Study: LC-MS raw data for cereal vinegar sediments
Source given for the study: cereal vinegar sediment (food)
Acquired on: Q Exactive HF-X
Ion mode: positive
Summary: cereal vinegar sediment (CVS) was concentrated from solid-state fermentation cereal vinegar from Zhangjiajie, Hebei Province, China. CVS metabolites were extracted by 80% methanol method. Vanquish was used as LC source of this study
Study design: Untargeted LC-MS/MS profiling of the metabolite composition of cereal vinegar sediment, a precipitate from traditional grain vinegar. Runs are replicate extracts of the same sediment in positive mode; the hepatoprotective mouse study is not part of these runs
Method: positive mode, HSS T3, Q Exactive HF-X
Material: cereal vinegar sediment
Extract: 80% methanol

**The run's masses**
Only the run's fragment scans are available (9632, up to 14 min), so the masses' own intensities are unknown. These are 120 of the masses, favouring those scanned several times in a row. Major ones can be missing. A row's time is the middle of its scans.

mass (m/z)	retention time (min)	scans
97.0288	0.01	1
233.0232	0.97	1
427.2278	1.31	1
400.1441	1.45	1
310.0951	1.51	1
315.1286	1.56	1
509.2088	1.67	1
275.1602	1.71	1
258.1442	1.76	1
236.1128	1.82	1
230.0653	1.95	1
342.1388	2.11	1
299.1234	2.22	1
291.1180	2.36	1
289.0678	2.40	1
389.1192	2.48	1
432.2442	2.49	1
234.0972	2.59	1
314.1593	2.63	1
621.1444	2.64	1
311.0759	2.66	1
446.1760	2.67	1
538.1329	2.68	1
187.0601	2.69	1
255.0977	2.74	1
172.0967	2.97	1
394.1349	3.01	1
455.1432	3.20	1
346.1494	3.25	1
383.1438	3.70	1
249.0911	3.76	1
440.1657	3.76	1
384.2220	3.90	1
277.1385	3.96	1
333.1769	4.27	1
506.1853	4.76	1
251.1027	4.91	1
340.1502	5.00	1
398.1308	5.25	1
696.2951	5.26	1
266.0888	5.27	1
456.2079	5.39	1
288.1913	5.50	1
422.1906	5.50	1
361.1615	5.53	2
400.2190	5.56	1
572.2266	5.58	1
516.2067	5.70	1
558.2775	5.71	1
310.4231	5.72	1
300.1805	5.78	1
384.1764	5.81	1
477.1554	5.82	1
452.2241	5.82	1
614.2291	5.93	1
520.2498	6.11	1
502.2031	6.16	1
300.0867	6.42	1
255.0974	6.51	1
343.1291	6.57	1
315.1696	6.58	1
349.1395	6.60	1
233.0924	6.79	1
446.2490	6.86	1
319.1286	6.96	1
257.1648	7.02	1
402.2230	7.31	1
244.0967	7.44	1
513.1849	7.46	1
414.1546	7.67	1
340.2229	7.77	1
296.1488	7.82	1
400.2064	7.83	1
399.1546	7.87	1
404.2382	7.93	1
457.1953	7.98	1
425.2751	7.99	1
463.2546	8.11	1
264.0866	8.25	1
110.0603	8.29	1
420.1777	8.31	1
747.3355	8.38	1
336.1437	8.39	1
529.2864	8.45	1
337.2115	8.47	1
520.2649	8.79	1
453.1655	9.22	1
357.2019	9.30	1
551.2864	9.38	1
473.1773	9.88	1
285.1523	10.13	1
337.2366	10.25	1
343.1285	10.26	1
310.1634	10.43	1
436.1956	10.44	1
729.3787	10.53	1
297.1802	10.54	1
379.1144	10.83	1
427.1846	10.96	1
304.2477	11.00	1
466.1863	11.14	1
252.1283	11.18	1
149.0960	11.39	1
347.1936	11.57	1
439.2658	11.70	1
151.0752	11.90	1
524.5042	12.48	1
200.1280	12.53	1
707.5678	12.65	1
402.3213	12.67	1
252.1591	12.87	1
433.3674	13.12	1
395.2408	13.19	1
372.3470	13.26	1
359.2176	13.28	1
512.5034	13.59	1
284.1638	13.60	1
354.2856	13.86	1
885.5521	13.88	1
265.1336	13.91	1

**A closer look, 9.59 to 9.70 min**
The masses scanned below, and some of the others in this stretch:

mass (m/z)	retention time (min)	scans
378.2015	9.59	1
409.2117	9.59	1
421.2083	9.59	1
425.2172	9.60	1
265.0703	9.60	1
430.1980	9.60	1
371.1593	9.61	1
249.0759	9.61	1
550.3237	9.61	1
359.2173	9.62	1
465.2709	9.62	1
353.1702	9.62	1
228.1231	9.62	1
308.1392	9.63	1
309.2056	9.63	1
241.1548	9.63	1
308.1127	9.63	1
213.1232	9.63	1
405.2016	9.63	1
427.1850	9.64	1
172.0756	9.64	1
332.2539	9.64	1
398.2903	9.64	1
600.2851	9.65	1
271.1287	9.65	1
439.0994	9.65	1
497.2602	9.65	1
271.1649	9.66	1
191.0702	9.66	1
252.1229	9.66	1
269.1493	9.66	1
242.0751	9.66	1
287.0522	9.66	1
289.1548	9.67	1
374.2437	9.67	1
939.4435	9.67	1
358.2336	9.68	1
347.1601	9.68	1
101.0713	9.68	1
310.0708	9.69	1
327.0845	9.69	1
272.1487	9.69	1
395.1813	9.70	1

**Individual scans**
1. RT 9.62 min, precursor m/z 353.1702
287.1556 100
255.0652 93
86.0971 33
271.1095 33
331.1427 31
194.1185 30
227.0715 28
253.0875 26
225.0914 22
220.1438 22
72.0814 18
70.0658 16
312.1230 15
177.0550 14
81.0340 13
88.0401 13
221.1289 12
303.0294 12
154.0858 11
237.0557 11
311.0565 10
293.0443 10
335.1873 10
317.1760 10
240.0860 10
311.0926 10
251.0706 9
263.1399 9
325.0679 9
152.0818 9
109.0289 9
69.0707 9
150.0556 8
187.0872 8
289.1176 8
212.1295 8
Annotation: Losses from the precursor: C5H8O4 to 221.1289. Small ions: 109.0289 C6H5O2+, 88.0401 C3H6NO2+, 86.0971 C5H12N+, 81.0340 C5H5O+, 72.0814 C4H10N+, 70.0658 C4H8N+, 69.0707 C5H9+.

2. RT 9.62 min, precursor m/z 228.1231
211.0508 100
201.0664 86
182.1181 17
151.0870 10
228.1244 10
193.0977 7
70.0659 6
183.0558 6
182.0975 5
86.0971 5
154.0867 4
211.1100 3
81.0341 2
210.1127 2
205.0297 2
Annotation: Tentative composition C11H18NO4+. Some main peaks are unassigned, so the spectrum may be mixed.

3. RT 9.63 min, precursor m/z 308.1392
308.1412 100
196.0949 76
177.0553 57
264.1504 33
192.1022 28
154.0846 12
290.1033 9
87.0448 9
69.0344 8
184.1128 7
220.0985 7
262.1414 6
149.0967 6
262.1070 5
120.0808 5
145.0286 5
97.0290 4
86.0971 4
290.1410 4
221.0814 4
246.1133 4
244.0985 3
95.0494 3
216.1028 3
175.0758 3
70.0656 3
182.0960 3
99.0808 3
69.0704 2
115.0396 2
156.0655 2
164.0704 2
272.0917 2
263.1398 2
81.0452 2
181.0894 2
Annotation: Losses from the precursor: CO2 to 264.1504. Small ions: 149.0967 C10H13O+, 120.0808 C8H10N+, 97.0290 C5H5O2+, 87.0448 C4H7O2+, 86.0971 C5H12N+.

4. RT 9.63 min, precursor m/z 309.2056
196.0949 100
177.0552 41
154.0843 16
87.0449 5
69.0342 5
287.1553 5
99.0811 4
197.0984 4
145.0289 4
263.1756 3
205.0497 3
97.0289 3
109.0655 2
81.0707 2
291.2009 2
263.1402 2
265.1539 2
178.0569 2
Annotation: Small ions: 87.0449 C4H7O2+, 69.0342 C4H5O+.

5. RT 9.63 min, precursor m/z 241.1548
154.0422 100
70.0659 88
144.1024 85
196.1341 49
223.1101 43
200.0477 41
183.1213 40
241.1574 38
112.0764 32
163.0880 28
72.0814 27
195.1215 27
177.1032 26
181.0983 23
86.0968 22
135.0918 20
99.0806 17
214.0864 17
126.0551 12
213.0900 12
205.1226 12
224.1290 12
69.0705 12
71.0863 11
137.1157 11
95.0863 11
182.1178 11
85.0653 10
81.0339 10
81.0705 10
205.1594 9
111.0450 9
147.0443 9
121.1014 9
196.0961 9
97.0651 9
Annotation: Ion C12H21N2O3+, likely [M+H]+ of C12H20N2O3; structure open.
Peak assignments: m/z 241.1574 C12H21N2O3+ precursor | m/z 224.1290 C12H18NO3+ (NH3 lost) | m/z 196.1341 C11H18NO2+ (CH3NO lost) | m/z 182.1178 C10H16NO2+ (C2H5NO lost) | m/z 181.0983 C9H13N2O2+ (C3H8O lost) | m/z 177.1032 C10H13N2O+ | m/z 163.0880 C9H11N2O+ | m/z 144.1024 C7H14NO2+ (C5H7NO lost) | m/z 135.0918 C8H11N2+ | m/z 126.0551 C6H8NO2+ | m/z 121.1014 C9H13+ | m/z 112.0764 C6H10NO+ | m/z 111.0450 C6H7O2+ | m/z 99.0806 C6H11O+ | m/z 97.0651 C6H9O+ | m/z 95.0863 C7H11+ | m/z 86.0968 C5H12N+ | m/z 85.0653 C5H9O+ | m/z 81.0705 C6H9+ | m/z 81.0339 C5H5O+ | m/z 72.0814 C4H10N+ | m/z 71.0863 C5H11+ | m/z 70.0659 C4H8N+ | m/z 69.0705 C5H9+

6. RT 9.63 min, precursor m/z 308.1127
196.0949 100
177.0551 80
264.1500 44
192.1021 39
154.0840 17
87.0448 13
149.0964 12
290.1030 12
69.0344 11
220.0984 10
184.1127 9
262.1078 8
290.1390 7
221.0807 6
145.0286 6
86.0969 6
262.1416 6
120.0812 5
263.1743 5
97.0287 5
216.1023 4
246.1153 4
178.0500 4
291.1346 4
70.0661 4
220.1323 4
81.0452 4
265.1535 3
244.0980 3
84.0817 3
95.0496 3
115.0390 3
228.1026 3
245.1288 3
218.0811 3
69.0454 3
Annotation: Ion C15H18NO6+, likely [M+H]+ of C15H17NO6; structure open.
Peak assignments: m/z 290.1030 C15H16NO5+ (H2O lost) | m/z 262.1078 C14H16NO4+ (CH2O2 lost) | m/z 220.0984 C12H14NO3+ (C3H4O3 lost) | m/z 216.1023 C13H14NO2+ (C2H4O4 lost) | m/z 192.1021 C11H14NO2+ | m/z 184.1127 C13H14N+ | m/z 177.0551 C10H9O3+ | m/z 149.0964 C10H13O+ | m/z 145.0286 C9H5O2+ | m/z 120.0812 C8H10N+ | m/z 97.0287 C5H5O2+ | m/z 87.0448 C4H7O2+ | m/z 86.0969 C5H12N+ | m/z 69.0344 C4H5O+

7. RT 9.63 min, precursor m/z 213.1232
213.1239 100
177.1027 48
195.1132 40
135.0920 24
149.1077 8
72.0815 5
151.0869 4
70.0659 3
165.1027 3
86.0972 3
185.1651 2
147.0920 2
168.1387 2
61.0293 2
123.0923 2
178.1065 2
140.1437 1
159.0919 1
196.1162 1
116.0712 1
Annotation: Ion formula C10H17N2O3+; adduct and structure open. May be an in-source fragment.
Peak assignments: m/z 213.1239 C10H17N2O3+ precursor | m/z 195.1132 C10H15N2O2+ (H2O lost) | m/z 177.1027 C10H13N2O+ (2 H2O lost) | m/z 165.1027 C9H13N2O+ (CH4O2 lost) | m/z 151.0869 C8H11N2O+ (C2H6O2 lost) | m/z 149.1077 C9H13N2+ (CH2O2 + H2O lost) | m/z 147.0920 C9H11N2+ | m/z 135.0920 C8H11N2+ (C2H6O3 lost) | m/z 86.0972 C5H12N+ | m/z 72.0815 C4H10N+ | m/z 70.0659 C4H8N+

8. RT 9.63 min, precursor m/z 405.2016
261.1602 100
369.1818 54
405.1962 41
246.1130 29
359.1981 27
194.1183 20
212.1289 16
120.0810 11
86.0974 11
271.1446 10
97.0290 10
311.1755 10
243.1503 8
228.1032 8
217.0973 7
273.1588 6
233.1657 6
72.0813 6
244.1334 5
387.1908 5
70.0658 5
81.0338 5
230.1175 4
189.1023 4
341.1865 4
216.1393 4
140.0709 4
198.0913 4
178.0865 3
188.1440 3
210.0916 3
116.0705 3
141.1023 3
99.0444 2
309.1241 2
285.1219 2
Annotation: Ion formula C21H29N2O6+; adduct and structure open.
Peak assignments: m/z 369.1818 C21H25N2O4+ (2 H2O lost) | m/z 359.1981 C20H27N2O4+ (CH2O2 lost) | m/z 271.1446 C16H19N2O2+ | m/z 261.1602 C15H21N2O2+ | m/z 246.1130 C14H16NO3+ | m/z 244.1334 C15H18NO2+ | m/z 243.1503 C15H19N2O+ | m/z 233.1657 C14H21N2O+ | m/z 228.1032 C14H14NO2+ | m/z 217.0973 C12H13N2O2+ | m/z 212.1289 C11H18NO3+ | m/z 194.1183 C11H16NO2+ | m/z 189.1023 C11H13N2O+ | m/z 120.0810 C8H10N+ | m/z 97.0290 C5H5O2+ | m/z 86.0974 C5H12N+ | m/z 81.0338 C5H5O+ | m/z 72.0813 C4H10N+ | m/z 70.0658 C4H8N+

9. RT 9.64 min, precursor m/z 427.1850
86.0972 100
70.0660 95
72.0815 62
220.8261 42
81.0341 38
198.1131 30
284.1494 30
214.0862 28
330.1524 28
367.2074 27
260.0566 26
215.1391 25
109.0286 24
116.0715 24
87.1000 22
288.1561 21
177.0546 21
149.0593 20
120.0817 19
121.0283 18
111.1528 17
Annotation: Ion formula C21H28N2NaO6+; adduct and structure open. Another ion of the same compound would help confirm this.
Peak assignments: m/z 260.0566 C13H10NO5+ | m/z 215.1391 C10H19N2O3+ | m/z 214.0862 C13H12NO2+ | m/z 198.1131 C10H16NO3+ | m/z 177.0546 C10H9O3+ | m/z 121.0283 C7H5O2+ | m/z 120.0817 C8H10N+ | m/z 116.0715 C5H10NO2+ | m/z 109.0286 C6H5O2+ | m/z 86.0972 C5H12N+ | m/z 81.0341 C5H5O+ | m/z 72.0815 C4H10N+ | m/z 70.0660 C4H8N+

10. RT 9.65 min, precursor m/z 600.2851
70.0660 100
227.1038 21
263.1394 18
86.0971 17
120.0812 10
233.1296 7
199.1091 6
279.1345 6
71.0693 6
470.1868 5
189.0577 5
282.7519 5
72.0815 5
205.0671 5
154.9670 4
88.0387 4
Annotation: Small ions: 120.0812 C8H10N+, 86.0971 C5H12N+, 70.0660 C4H8N+.

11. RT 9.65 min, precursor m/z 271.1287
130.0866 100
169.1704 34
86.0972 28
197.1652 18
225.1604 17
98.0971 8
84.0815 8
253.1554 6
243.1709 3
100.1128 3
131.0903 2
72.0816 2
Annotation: Tentative composition C12H19N2O5+.
Peak assignments: m/z 130.0866 C6H12NO2+ | m/z 98.0971 C6H12N+ | m/z 86.0972 C5H12N+ | m/z 84.0815 C5H10N+

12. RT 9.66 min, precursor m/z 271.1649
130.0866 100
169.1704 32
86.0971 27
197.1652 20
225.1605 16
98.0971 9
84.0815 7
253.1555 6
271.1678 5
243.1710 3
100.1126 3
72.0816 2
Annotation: Ion formula C13H23N2O4+; adduct and structure open.
Peak assignments: m/z 271.1678 C13H23N2O4+ precursor | m/z 253.1555 C13H21N2O3+ (H2O lost) | m/z 225.1605 C12H21N2O2+ (CH2O2 lost) | m/z 197.1652 C11H21N2O+ (C2H2O3 lost) | m/z 169.1704 C10H21N2+ | m/z 130.0866 C6H12NO2+ | m/z 98.0971 C6H12N+ | m/z 86.0971 C5H12N+ | m/z 84.0815 C5H10N+

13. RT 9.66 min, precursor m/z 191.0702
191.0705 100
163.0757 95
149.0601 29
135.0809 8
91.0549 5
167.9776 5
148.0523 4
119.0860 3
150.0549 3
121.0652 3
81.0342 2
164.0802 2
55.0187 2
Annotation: Ion formula C11H11O3+; adduct and structure open.
Peak assignments: m/z 191.0705 C11H11O3+ precursor | m/z 163.0757 C10H11O2+ (CO lost) | m/z 149.0601 C9H9O2+ (C2H2O lost) | m/z 135.0809 C9H11O+ (C2O2 lost) | m/z 91.0549 C7H7+

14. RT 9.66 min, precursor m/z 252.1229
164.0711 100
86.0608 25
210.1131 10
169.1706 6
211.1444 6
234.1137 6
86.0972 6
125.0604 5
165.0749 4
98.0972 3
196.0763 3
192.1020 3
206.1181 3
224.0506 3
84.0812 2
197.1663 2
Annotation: Ion C13H18NO4+, likely [M+H]+ of C13H17NO4; structure open.
Peak assignments: m/z 234.1137 C13H16NO3+ (H2O lost) | m/z 210.1131 C11H16NO3+ (C2H2O lost) | m/z 164.0711 C9H10NO2+ (C4H8O2 lost) | m/z 125.0604 C7H9O2+ | m/z 86.0972 C5H12N+ | m/z 86.0608 C4H8NO+

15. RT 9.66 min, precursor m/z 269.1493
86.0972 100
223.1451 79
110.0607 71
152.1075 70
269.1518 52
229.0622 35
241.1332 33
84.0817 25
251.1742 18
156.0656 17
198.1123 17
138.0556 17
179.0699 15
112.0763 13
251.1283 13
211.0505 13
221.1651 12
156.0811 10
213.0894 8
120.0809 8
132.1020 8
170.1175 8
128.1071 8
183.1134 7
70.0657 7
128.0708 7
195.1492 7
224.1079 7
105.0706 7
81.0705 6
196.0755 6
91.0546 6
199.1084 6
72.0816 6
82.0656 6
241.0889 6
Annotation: Ion C13H21N2O4+, likely [M+H]+ of C13H20N2O4; structure open.
Peak assignments: m/z 269.1518 C13H21N2O4+ precursor | m/z 223.1451 C12H19N2O2+ (CH2O2 lost) | m/z 199.1084 C9H15N2O3+ (C4H6O lost) | m/z 195.1492 C11H19N2O+ (C2H2O3 lost) | m/z 183.1134 C9H15N2O2+ (C4H6O2 lost) | m/z 170.1175 C9H16NO2+ (C4H5NO2 lost) | m/z 156.0811 C11H10N+ | m/z 156.0656 C7H10NO3+ | m/z 152.1075 C9H14NO+ | m/z 138.0556 C7H8NO2+ | m/z 132.1020 C6H14NO2+ | m/z 128.1071 C7H14NO+ | m/z 128.0708 C6H10NO2+ | m/z 120.0809 C8H10N+ | m/z 112.0763 C6H10NO+ | m/z 110.0607 C6H8NO+ | m/z 105.0706 C8H9+ | m/z 91.0546 C7H7+ | m/z 86.0972 C5H12N+ | m/z 84.0817 C5H10N+ | m/z 82.0656 C5H8N+ | m/z 81.0705 C6H9+ | m/z 72.0816 C4H10N+ | m/z 70.0657 C4H8N+

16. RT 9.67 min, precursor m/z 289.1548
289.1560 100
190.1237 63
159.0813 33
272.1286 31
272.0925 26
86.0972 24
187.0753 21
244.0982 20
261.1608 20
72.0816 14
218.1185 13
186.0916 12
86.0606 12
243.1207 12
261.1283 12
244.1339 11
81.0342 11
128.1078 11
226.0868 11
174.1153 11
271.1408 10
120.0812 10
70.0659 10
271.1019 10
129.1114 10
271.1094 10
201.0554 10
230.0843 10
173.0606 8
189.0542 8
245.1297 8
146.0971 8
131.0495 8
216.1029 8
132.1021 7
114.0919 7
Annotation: Ion C16H21N2O3+, likely [M+H]+ of C16H20N2O3; structure open.
Peak assignments: m/z 289.1560 C16H21N2O3+ precursor | m/z 272.1286 C16H18NO3+ (NH3 lost) | m/z 261.1608 C15H21N2O2+ (CO lost) | m/z 245.1297 C14H17N2O2+ (C2H4O lost) | m/z 244.1339 C15H18NO2+ (CH3NO lost) | m/z 244.0982 C14H14NO3+ (C2H7N lost) | m/z 226.0868 C14H12NO2+ | m/z 218.1185 C13H16NO2+ (C3H5NO lost) | m/z 216.1029 C13H14NO2+ (C3H7NO lost) | m/z 201.0554 C12H9O3+ (C4H12N2 lost) | m/z 190.1237 C12H16NO+ (C4H5NO2 lost) | m/z 187.0753 C12H11O2+ | m/z 186.0916 C12H12NO+ | m/z 174.1153 C11H14N2+• | m/z 173.0606 C11H9O2+ | m/z 159.0813 C11H11O+ | m/z 146.0971 C10H12N+ | m/z 132.1021 C6H14NO2+ | m/z 131.0495 C9H7O+ | m/z 128.1078 C7H14NO+ | m/z 120.0812 C8H10N+ | m/z 114.0919 C6H12NO+ | m/z 86.0972 C5H12N+ | m/z 86.0606 C4H8NO+ | m/z 81.0342 C5H5O+ | m/z 72.0816 C4H10N+ | m/z 70.0659 C4H8N+

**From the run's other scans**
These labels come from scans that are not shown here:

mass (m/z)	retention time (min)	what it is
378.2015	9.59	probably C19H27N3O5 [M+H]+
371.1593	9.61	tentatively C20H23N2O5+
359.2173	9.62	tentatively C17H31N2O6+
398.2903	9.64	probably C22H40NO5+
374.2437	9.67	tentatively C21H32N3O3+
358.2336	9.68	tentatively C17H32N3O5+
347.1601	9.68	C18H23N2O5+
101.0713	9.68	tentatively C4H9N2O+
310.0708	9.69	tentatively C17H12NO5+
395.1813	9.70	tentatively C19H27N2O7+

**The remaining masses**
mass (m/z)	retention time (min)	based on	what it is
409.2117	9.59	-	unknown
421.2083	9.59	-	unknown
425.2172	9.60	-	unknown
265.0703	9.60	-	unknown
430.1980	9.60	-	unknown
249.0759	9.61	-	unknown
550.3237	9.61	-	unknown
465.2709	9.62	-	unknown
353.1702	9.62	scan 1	unknown
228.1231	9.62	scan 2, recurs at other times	tentatively C11H18NO4+ (the spectrum may be mixed) (perhaps background, or a peak's tail)
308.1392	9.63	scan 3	unknown
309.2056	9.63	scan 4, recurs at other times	unknown (perhaps background, or a peak's tail)
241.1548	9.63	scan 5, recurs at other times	probably C12H20N2O3 [M+H]+ (perhaps background, or a peak's tail)
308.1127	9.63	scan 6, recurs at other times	probably C15H17NO6 [M+H]+ (perhaps background, or a peak's tail)
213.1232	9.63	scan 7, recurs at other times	C10H17N2O3+ (perhaps background, or a peak's tail)
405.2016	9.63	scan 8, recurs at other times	C21H29N2O6+ (perhaps background, or a peak's tail)
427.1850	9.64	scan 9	probably C21H28N2NaO6+
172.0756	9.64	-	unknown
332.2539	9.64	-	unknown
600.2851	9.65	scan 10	unknown
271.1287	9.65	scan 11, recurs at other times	tentatively C12H19N2O5+ (perhaps background, or a peak's tail)
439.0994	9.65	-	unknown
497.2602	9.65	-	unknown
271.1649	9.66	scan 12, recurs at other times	C13H23N2O4+ (perhaps background, or a peak's tail)
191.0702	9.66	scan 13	C11H11O3+
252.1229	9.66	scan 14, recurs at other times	probably C13H17NO4 [M+H]+ (perhaps background, or a peak's tail)
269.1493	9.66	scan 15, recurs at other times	probably C13H20N2O4 [M+H]+ (perhaps background, or a peak's tail)
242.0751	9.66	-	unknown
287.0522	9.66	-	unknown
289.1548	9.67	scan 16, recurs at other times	probably C16H20N2O3 [M+H]+ (perhaps background, or a peak's tail)
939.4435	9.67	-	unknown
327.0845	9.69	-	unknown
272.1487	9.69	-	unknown